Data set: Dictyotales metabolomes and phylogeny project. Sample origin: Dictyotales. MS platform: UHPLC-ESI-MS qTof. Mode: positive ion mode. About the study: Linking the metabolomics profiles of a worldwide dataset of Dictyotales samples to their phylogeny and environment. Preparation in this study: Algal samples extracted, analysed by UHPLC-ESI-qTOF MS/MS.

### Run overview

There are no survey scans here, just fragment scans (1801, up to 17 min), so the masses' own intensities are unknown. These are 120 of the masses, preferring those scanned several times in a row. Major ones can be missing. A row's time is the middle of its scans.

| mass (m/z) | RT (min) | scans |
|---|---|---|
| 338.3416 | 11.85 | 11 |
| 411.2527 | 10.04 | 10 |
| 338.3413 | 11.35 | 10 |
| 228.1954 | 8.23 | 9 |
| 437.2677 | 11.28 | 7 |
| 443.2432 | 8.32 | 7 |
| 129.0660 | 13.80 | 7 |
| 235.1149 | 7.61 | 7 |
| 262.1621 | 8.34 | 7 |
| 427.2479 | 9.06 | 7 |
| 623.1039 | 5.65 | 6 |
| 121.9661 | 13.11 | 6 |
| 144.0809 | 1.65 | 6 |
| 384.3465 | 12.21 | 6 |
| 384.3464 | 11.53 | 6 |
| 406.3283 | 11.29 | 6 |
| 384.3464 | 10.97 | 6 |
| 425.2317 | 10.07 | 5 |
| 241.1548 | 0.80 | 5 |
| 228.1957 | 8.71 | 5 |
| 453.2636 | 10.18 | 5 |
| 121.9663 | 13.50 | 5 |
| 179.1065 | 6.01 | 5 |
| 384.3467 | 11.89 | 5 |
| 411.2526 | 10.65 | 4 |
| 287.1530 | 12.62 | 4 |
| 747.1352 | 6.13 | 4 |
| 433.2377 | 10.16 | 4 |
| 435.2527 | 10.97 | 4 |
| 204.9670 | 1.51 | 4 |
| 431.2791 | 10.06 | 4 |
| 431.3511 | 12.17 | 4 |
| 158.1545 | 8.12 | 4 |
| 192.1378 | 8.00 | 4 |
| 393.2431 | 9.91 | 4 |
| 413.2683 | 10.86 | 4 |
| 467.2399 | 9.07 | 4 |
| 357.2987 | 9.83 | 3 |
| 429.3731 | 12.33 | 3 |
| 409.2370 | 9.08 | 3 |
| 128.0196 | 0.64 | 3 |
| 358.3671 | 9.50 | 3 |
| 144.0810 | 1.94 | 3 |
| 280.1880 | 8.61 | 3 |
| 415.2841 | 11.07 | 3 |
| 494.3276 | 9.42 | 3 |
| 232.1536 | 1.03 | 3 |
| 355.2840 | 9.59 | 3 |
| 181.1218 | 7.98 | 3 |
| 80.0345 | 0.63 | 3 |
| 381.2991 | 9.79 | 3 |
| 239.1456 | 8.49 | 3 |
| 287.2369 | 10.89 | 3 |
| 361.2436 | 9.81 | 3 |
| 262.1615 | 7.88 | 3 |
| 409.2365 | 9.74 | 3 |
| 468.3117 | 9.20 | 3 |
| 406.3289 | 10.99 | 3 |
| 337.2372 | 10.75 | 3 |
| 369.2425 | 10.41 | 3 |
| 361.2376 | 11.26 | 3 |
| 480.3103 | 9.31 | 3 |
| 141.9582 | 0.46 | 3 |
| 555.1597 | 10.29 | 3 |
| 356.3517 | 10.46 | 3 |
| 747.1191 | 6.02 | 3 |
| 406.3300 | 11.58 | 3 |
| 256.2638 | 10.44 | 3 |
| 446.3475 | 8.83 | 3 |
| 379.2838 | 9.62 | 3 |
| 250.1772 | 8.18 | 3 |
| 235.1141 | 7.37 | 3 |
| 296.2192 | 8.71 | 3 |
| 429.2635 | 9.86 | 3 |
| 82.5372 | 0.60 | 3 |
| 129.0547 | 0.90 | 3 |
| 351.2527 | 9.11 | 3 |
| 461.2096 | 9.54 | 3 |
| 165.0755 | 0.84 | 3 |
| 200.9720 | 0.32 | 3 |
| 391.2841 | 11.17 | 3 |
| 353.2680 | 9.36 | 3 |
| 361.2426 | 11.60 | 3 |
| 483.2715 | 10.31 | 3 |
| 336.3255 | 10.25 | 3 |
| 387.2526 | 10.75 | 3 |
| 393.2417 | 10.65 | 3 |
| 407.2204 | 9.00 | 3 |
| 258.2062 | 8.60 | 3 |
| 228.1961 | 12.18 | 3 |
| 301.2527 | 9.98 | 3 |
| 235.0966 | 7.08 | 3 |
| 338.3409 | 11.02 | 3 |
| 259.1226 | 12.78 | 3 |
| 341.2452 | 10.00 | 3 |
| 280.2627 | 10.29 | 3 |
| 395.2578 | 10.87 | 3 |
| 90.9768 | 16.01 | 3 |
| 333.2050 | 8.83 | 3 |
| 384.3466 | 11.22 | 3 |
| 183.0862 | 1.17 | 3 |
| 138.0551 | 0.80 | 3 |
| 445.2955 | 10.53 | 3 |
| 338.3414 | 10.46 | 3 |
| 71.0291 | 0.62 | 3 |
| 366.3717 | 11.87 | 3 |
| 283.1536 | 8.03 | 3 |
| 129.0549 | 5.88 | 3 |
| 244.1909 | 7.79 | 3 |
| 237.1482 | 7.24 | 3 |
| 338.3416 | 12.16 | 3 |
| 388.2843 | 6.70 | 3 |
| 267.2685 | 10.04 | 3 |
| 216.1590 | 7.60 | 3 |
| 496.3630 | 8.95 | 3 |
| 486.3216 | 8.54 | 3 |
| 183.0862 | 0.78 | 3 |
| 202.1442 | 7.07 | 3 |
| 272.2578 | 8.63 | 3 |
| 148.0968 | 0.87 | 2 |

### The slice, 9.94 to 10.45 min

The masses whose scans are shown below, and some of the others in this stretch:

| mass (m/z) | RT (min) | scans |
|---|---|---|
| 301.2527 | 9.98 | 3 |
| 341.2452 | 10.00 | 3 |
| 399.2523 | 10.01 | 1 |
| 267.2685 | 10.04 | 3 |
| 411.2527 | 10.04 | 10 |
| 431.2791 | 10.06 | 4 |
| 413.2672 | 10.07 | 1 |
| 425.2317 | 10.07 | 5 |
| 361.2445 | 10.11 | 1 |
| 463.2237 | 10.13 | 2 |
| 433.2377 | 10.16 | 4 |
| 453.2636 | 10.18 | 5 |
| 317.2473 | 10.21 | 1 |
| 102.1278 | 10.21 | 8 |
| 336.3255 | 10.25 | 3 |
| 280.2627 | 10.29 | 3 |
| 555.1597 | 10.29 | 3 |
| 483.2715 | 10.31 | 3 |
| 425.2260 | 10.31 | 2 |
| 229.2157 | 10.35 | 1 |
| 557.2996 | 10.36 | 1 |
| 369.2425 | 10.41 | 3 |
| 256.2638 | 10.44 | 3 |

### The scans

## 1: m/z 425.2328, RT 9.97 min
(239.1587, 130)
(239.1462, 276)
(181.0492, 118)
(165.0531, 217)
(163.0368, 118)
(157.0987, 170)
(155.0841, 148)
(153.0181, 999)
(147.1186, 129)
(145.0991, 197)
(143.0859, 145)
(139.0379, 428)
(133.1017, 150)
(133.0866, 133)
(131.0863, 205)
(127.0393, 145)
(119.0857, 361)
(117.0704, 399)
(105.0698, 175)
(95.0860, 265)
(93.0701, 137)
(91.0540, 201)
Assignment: Ion formula probably C26H33O5+. Confidence 0.51.
Annotated peaks: 91.0540 C7H7+ | 93.0701 C7H9+ | 95.0860 C7H11+ | 105.0698 C8H9+ | 117.0704 C9H9+ | 119.0857 C9H11+ | 127.0393 C6H7O3+ | 131.0863 C10H11+ | 133.1017 C10H13+ | 143.0859 C11H11+ | 153.0181 C7H5O4+ | 181.0492 C9H9O4+

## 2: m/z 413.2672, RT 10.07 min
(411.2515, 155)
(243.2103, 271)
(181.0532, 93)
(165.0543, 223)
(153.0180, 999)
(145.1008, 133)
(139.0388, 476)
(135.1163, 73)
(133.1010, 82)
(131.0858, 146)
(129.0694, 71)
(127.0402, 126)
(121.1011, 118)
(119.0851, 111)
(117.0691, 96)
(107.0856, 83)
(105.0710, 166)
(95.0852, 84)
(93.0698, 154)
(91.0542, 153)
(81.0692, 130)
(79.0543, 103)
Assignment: Tentatively Moniliferanone B, CCCCCC=CCC=CCC=CCC=CCCCC(=O)c1c(O)cc(O)cc1O or a related isomer (C26H36O4, [M+H]+). Confidence 0.52.
Annotated peaks: 79.0543 C6H7+ | 81.0692 C6H9+ | 91.0542 C7H7+ | 93.0698 C7H9+ | 95.0852 C7H11+ | 107.0856 C8H11+ | 117.0691 C9H9+ | 119.0851 C9H11+ | 121.1011 C9H13+ | 129.0694 C10H9+ | 131.0858 C10H11+ | 133.1010 C10H13+ | 135.1163 C10H15+ | 139.0388 C7H7O3+ | 145.1008 C11H13+ | 153.0180 C7H5O4+ | 165.0543 C9H9O3+ | 243.2103 C18H27+ loss of C8H10O4
Chance of each structure for C26H36O4 [M+H]+: 41% Moniliferanone B, CCCCCC=CCC=CCC=CCC=CCCCC(=O)c1c(O)cc(O)cc1O | 59% not listed

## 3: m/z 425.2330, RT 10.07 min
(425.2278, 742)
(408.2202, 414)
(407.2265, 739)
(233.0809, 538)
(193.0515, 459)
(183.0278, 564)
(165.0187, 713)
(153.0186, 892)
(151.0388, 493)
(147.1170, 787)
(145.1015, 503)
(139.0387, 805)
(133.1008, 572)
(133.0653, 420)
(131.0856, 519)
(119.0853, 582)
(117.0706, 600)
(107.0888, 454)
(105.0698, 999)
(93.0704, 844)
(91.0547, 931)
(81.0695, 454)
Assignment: Composition C26H33O5+; not identified further. Confidence 0.99.
Annotated peaks: 81.0695 C6H9+ | 91.0547 C7H7+ | 93.0704 C7H9+ | 105.0698 C8H9+ | 117.0706 C9H9+ | 119.0853 C9H11+ | 131.0856 C10H11+ | 133.0653 C9H9O+ | 133.1008 C10H13+ | 139.0387 C7H7O3+ | 145.1015 C11H13+ | 147.1170 C11H15+ | 151.0388 C8H7O3+ | 153.0186 C7H5O4+ | 165.0187 C8H5O4+ | 183.0278 C8H7O5+ | 233.0809 C13H13O4+ loss of C13H20O | 425.2278 C26H33O5+ (precursor)

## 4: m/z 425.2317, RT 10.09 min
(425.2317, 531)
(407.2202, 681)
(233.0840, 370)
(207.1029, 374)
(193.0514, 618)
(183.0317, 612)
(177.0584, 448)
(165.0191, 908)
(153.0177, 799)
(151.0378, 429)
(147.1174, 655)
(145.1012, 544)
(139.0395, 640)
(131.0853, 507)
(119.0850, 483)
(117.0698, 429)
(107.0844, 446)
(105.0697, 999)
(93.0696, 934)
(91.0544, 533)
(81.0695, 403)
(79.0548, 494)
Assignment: Composition C26H33O5+; not identified further. Confidence 0.99.
Annotated peaks: 79.0548 C6H7+ | 81.0695 C6H9+ | 91.0544 C7H7+ | 93.0696 C7H9+ | 105.0697 C8H9+ | 117.0698 C9H9+ | 119.0850 C9H11+ | 131.0853 C10H11+ | 139.0395 C7H7O3+ | 145.1012 C11H13+ | 147.1174 C11H15+ | 153.0177 C7H5O4+ | 165.0191 C8H5O4+ | 407.2202 C26H31O4+ loss of H2O | 425.2317 C26H33O5+ (precursor)

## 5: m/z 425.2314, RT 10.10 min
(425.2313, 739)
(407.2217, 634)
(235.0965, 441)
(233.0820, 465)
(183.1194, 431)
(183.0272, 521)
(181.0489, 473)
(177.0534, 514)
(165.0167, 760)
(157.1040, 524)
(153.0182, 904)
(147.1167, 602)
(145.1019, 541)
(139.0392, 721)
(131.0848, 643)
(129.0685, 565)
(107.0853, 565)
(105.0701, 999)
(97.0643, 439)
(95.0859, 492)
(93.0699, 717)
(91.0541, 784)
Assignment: Composition C26H33O5+; not identified further. Confidence 0.99.
Annotated peaks: 91.0541 C7H7+ | 93.0699 C7H9+ | 95.0859 C7H11+ | 97.0643 C6H9O+ | 105.0701 C8H9+ | 107.0853 C8H11+ | 131.0848 C10H11+ | 139.0392 C7H7O3+ | 145.1019 C11H13+ | 147.1167 C11H15+ | 153.0182 C7H5O4+ | 181.0489 C9H9O4+ | 233.0820 C13H13O4+ loss of C13H20O | 235.0965 C13H15O4+ loss of C13H18O | 407.2217 C26H31O4+ loss of H2O | 425.2313 C26H33O5+ (precursor)

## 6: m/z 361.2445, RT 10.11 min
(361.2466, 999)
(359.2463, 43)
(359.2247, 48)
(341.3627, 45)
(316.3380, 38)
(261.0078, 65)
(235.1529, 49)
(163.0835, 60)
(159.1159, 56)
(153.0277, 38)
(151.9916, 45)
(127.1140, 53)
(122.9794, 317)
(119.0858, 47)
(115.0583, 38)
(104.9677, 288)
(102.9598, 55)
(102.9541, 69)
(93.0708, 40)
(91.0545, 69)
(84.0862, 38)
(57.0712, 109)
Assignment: Low-mass fragments fit 159.1159 C12H15+, 119.0858 C9H11+, 91.0545 C7H7+. Commonly read as 91.0545 (benzyl or tropylium), though other structures fit. No formula scored well. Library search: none.

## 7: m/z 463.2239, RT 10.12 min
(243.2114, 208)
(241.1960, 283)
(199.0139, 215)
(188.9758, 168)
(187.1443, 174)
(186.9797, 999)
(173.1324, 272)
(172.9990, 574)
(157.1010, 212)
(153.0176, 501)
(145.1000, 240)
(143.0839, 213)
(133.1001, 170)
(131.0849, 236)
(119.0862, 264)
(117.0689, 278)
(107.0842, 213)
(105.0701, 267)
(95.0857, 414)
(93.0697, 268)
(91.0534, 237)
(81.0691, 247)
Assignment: Ion C26H36ClO5+, likely [M+H]+ of C26H35ClO5; structure open. Confidence 0.82.
Annotated peaks: 81.0691 C6H9+ | 91.0534 C7H7+ | 93.0697 C7H9+ | 95.0857 C7H11+ | 105.0701 C8H9+ | 117.0689 C9H9+ | 119.0862 C9H11+ | 131.0849 C10H11+ | 153.0176 C7H5O4+ | 157.1010 C12H13+ | 172.9990 C7H6ClO3+ | 173.1324 C13H17+ | 186.9797 C7H4ClO4+ | 241.1960 C18H25+ | 243.2114 C18H27+
Chance of each structure for C26H35ClO5 [M+H]+: 19% CCCC(O)CC=CCC=CCC=CCC=CCCCC(=O)c1c(O)cc(O)c(Cl)c1O (in silico) | 81% not listed

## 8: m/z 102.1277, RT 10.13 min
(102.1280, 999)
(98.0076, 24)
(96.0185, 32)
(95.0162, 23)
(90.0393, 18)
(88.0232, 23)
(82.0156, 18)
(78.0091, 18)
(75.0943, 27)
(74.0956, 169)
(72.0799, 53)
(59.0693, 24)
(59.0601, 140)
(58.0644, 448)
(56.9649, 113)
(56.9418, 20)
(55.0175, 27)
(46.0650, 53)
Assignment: Tentatively Triethylamine, CCN(CC)CC (C6H15N, [M+H]+). Confidence 0.64. Class: Organonitrogen compounds.
Annotated peaks: 46.0650 C2H8N+ loss of C4H8 | 58.0644 C3H8N+ loss of C3H8 | 72.0799 C4H10N+ loss of C2H6 | 74.0956 C4H12N+ loss of C2H4 | 102.1280 C6H16N+ (precursor)
Chance of each structure for C6H15N [M+H]+: 64% Triethylamine, CCN(CC)CC | 36% not listed

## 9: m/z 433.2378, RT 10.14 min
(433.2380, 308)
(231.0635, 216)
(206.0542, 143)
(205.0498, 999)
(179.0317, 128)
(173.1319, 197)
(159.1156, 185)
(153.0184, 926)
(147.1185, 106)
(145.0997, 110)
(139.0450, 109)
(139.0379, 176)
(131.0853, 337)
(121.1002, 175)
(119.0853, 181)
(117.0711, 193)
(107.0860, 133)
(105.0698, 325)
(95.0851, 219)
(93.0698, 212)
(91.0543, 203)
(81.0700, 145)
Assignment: Low-mass fragments fit 173.1319 C13H17+, 131.0853 C10H11+, 121.1002 C9H13+, 119.0853 C9H11+, 107.0860 C8H11+, 105.0698 C8H9+, 95.0851 C7H11+, 93.0698 C7H9+, 91.0543 C7H7+, 81.0700 C6H9+. Commonly read as 91.0543 (benzyl or tropylium), though other structures fit. No formula scored well. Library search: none.

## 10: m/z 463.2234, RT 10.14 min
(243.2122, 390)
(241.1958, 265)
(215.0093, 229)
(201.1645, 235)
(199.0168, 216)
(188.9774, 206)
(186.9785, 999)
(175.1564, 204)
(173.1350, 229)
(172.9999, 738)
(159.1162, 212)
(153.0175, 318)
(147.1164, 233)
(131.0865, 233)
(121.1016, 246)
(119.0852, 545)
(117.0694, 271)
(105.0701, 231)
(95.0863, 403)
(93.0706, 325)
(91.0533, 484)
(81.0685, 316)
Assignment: Ion C26H36ClO5+, likely [M+H]+ of C26H35ClO5; structure open. Confidence 0.82.
Annotated peaks: 91.0533 C7H7+ | 93.0706 C7H9+ | 95.0863 C7H11+ | 105.0701 C8H9+ | 117.0694 C9H9+ | 119.0852 C9H11+ | 121.1016 C9H13+ | 147.1164 C11H15+ | 153.0175 C7H5O4+ | 159.1162 C12H15+ | 172.9999 C7H6ClO3+ | 186.9785 C7H4ClO4+ | 201.1645 C15H21+ | 215.0093 C9H8ClO4+ | 241.1958 C18H25+
Chance of each structure for C26H35ClO5 [M+H]+: 19% CCCC(O)CC=CCC=CCC=CCC=CCCCC(=O)c1c(O)cc(O)c(Cl)c1O (in silico) | 81% not listed

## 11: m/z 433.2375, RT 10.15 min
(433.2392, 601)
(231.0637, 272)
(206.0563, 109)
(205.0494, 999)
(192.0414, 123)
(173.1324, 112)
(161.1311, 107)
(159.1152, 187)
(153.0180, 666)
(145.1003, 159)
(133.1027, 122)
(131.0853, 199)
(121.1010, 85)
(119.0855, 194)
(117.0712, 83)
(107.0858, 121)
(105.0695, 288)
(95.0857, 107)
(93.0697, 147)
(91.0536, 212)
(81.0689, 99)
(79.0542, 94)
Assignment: Low-mass fragments fit 173.1324 C13H17+, 145.1003 C11H13+, 131.0853 C10H11+, 121.1010 C9H13+, 119.0855 C9H11+, 107.0858 C8H11+, 105.0695 C8H9+, 95.0857 C7H11+, 93.0697 C7H9+, 91.0536 C7H7+, 79.0542 C6H7+. Commonly read as 91.0536 (benzyl or tropylium), though other structures fit. No formula scored well. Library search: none.

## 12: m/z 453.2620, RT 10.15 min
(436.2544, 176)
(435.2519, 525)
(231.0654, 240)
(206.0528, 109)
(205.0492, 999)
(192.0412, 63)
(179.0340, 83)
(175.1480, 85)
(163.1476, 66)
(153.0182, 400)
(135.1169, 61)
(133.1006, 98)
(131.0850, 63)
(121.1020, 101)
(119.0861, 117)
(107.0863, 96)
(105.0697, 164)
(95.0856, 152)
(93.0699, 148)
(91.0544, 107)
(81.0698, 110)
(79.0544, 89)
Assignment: Ion C28H37O5+, likely [M+H]+ of C28H36O5; structure open. Confidence 0.81.
Annotated peaks: 79.0544 C6H7+ | 81.0698 C6H9+ | 91.0544 C7H7+ | 93.0699 C7H9+ | 95.0856 C7H11+ | 105.0697 C8H9+ | 107.0863 C8H11+ | 119.0861 C9H11+ | 121.1020 C9H13+ | 131.0850 C10H11+ | 133.1006 C10H13+ | 135.1169 C10H15+ | 153.0182 C7H5O4+ | 163.1476 C12H19+ | 175.1480 C13H19+ | 179.0340 C9H7O4+ | 205.0492 C11H9O4+ | 231.0654 C13H11O4+ | 435.2519 C28H35O4+ loss of H2O

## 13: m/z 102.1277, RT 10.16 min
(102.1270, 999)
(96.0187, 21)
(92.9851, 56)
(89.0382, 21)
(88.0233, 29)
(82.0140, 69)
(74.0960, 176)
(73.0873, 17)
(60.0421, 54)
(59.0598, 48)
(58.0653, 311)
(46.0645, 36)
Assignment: Tentatively Triethylamine, CCN(CC)CC (C6H15N, [M+H]+). This scan alone may not settle the call. Confidence 0.61.
Annotated peaks: 46.0645 C2H8N+ loss of C4H8 | 58.0653 C3H8N+ loss of C3H8 | 74.0960 C4H12N+ loss of C2H4 | 102.1270 C6H16N+ (precursor)
Chance of each structure for C6H15N [M+H]+: 61% Triethylamine, CCN(CC)CC | 39% not listed

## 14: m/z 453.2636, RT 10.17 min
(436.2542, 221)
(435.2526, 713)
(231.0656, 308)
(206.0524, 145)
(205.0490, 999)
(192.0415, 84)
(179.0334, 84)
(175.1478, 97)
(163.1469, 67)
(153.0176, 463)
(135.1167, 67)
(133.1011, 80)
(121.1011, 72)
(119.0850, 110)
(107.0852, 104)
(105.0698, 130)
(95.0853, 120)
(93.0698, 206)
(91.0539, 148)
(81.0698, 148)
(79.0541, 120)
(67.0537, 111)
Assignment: Ion formula probably C28H37O5+. Confidence 0.90.
Annotated peaks: 67.0537 C5H7+ | 79.0541 C6H7+ | 81.0698 C6H9+ | 91.0539 C7H7+ | 93.0698 C7H9+ | 95.0853 C7H11+ | 105.0698 C8H9+ | 107.0852 C8H11+ | 119.0850 C9H11+ | 121.1011 C9H13+ | 133.1011 C10H13+ | 135.1167 C10H15+ | 153.0176 C7H5O4+ | 175.1478 C13H19+ | 179.0334 C9H7O4+ | 205.0490 C11H9O4+ | 231.0656 C13H11O4+ | 435.2526 C28H35O4+ loss of H2O

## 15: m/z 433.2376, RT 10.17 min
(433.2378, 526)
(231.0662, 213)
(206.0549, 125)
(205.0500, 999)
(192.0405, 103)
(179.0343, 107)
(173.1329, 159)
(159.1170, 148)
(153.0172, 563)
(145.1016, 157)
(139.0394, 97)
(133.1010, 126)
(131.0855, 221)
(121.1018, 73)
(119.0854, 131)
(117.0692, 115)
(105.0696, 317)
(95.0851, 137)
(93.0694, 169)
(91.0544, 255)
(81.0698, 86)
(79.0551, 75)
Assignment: Low-mass fragments fit 173.1329 C13H17+, 159.1170 C12H15+, 145.1016 C11H13+, 139.0394 C7H7O3+, 133.1010 C10H13+, 131.0855 C10H11+, 121.1018 C9H13+, 119.0854 C9H11+, 117.0692 C9H9+, 105.0696 C8H9+, 95.0851 C7H11+, 93.0694 C7H9+, 91.0544 C7H7+, 81.0698 C6H9+, 79.0551 C6H7+. Commonly read as 91.0544 (benzyl or tropylium), though other structures fit. No formula scored well. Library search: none.

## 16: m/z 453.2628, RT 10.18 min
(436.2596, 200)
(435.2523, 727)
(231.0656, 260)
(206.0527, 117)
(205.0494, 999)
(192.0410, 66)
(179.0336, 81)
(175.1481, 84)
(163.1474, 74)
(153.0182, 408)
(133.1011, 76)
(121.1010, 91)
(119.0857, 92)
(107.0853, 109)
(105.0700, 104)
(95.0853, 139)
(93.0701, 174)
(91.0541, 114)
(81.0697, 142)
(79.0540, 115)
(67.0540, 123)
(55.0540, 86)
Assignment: Ion formula probably C28H37O5+. Confidence 0.90.
Annotated peaks: 55.0540 C4H7+ | 67.0540 C5H7+ | 79.0540 C6H7+ | 81.0697 C6H9+ | 91.0541 C7H7+ | 93.0701 C7H9+ | 95.0853 C7H11+ | 105.0700 C8H9+ | 107.0853 C8H11+ | 119.0857 C9H11+ | 121.1010 C9H13+ | 133.1011 C10H13+ | 153.0182 C7H5O4+ | 163.1474 C12H19+ | 175.1481 C13H19+ | 179.0336 C9H7O4+ | 205.0494 C11H9O4+ | 231.0656 C13H11O4+ | 435.2523 C28H35O4+ loss of H2O | 436.2596 C28H36O4+•

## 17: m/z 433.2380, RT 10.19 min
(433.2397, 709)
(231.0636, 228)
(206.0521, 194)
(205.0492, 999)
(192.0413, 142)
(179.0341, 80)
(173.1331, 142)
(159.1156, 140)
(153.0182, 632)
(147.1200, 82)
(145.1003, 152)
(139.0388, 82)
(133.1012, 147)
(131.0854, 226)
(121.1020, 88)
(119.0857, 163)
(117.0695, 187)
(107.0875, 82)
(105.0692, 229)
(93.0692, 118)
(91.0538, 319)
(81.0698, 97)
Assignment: Low-mass fragments fit 173.1331 C13H17+, 145.1003 C11H13+, 133.1012 C10H13+, 131.0854 C10H11+, 119.0857 C9H11+, 117.0695 C9H9+, 105.0692 C8H9+, 93.0692 C7H9+, 91.0538 C7H7+, 81.0698 C6H9+. Commonly read as 91.0538 (benzyl or tropylium), though other structures fit. No formula scored well. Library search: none.

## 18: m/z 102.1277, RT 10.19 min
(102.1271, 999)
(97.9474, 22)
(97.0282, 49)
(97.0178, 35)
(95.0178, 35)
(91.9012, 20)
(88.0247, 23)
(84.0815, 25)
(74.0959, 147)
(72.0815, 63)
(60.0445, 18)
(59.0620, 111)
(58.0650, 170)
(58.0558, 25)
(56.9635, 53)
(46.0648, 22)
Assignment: Composition C6H16N+; not identified further. This scan alone may not settle the call.

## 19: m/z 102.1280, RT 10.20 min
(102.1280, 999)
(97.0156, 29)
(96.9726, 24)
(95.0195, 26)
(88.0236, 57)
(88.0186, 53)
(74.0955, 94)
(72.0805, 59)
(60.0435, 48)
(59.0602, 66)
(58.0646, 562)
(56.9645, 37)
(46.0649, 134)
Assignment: Tentatively Triethylamine, CCN(CC)CC (C6H15N, [M+H]+). Confidence 0.64. Class: Organonitrogen compounds.
Annotated peaks: 46.0649 C2H8N+ loss of C4H8 | 58.0646 C3H8N+ loss of C3H8 | 72.0805 C4H10N+ loss of C2H6 | 74.0955 C4H12N+ loss of C2H4 | 102.1280 C6H16N+ (precursor)
Chance of each structure for C6H15N [M+H]+: 64% Triethylamine, CCN(CC)CC | 36% not listed

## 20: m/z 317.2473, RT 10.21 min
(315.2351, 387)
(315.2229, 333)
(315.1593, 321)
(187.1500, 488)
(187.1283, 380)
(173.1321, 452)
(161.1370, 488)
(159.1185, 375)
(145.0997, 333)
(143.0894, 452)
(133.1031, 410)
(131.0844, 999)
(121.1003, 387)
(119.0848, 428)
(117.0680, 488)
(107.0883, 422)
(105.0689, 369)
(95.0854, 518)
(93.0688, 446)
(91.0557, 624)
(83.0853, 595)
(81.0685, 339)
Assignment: Composition C21H33O2+; not identified further.

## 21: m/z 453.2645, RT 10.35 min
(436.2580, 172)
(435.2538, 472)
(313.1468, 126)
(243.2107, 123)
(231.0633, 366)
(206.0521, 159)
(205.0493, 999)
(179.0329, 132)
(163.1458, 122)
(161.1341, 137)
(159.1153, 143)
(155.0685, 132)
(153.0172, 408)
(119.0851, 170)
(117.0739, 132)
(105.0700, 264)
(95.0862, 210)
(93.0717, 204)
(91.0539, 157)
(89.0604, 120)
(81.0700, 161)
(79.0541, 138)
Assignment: Ion C28H37O5+, likely [M+H]+ of C28H36O5; structure open. Confidence 0.79.
Annotated peaks: 79.0541 C6H7+ | 81.0700 C6H9+ | 91.0539 C7H7+ | 95.0862 C7H11+ | 105.0700 C8H9+ | 119.0851 C9H11+ | 153.0172 C7H5O4+ | 179.0329 C9H7O4+ | 205.0493 C11H9O4+ | 243.2107 C18H27+ | 435.2538 C28H35O4+ loss of H2O

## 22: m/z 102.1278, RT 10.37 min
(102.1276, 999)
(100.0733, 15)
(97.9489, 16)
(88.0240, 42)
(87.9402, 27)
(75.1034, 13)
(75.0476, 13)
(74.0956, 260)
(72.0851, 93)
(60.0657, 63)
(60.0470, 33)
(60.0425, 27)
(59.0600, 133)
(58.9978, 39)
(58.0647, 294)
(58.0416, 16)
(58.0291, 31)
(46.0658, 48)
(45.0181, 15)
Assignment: Tentatively Triethylamine, CCN(CC)CC (C6H15N, [M+H]+). Confidence 0.63. Class: Organonitrogen compounds. This scan alone may not settle the call.
Annotated peaks: 46.0658 C2H8N+ loss of C4H8 | 58.0647 C3H8N+ loss of C3H8 | 74.0956 C4H12N+ loss of C2H4 | 102.1276 C6H16N+ (precursor)
Chance of each structure for C6H15N [M+H]+: 63% Triethylamine, CCN(CC)CC | 37% not listed

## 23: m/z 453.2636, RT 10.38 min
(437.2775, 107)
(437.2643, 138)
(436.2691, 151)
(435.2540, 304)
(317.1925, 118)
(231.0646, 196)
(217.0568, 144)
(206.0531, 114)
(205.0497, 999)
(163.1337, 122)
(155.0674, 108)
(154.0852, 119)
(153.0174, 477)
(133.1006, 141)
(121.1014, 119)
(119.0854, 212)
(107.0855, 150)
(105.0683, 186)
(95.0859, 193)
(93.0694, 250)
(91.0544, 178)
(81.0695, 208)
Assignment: Ion C28H37O5+, likely [M+H]+ of C28H36O5; structure open. Confidence 0.79.
Annotated peaks: 81.0695 C6H9+ | 91.0544 C7H7+ | 93.0694 C7H9+ | 95.0859 C7H11+ | 107.0855 C8H11+ | 119.0854 C9H11+ | 121.1014 C9H13+ | 133.1006 C10H13+ | 153.0174 C7H5O4+ | 163.1337 C8H19O3+ | 205.0497 C11H9O4+ | 231.0646 C13H11O4+ | 435.2540 C28H35O4+ loss of H2O

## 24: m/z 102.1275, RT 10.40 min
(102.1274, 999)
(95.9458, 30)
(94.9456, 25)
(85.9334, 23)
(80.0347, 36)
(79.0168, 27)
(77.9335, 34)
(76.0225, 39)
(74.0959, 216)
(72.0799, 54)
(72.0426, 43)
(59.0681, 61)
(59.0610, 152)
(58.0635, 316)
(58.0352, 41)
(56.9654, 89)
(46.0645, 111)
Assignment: Composition C6H16N+; not identified further. This scan alone may not settle the call.

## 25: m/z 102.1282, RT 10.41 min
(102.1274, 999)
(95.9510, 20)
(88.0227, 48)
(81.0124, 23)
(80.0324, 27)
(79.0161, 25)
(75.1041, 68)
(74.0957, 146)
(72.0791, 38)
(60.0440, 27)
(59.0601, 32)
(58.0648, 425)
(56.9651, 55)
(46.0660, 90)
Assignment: Neutral losses: C4H8 to 46.0660. Low-mass fragments fit 74.0957 C4H12N+, 58.0648 C3H8N+. No formula scored well. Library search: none.

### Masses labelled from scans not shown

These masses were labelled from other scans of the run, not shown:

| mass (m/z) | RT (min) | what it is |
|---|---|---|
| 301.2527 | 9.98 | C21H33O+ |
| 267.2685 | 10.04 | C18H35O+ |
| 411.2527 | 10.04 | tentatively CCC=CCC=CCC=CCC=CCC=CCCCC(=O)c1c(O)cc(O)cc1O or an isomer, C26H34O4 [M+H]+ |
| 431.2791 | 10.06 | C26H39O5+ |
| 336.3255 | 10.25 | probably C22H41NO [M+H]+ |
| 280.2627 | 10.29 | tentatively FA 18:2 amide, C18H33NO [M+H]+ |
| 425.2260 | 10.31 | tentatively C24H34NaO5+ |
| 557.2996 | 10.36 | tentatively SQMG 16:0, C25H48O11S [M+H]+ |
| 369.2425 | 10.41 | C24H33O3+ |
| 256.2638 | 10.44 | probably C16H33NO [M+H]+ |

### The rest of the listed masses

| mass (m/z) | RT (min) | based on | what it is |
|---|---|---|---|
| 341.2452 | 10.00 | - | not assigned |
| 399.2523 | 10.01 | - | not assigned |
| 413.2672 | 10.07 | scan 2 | tentatively Moniliferanone B or an isomer, C26H36O4 [M+H]+ |
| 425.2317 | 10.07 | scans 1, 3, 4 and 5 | tentatively C26H33O5+ |
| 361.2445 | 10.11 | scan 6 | not assigned |
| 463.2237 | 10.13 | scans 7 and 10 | probably C26H35ClO5 [M+H]+ |
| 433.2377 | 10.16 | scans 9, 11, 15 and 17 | not assigned |
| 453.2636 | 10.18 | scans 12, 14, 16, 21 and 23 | probably C28H36O5 [M+H]+ |
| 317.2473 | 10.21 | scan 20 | probably C21H33O2+ |
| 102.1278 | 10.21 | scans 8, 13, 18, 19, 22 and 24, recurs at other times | tentatively Triethylamine, C6H15N [M+H]+, usually a lab contaminant (perhaps background, or a peak's tail) |
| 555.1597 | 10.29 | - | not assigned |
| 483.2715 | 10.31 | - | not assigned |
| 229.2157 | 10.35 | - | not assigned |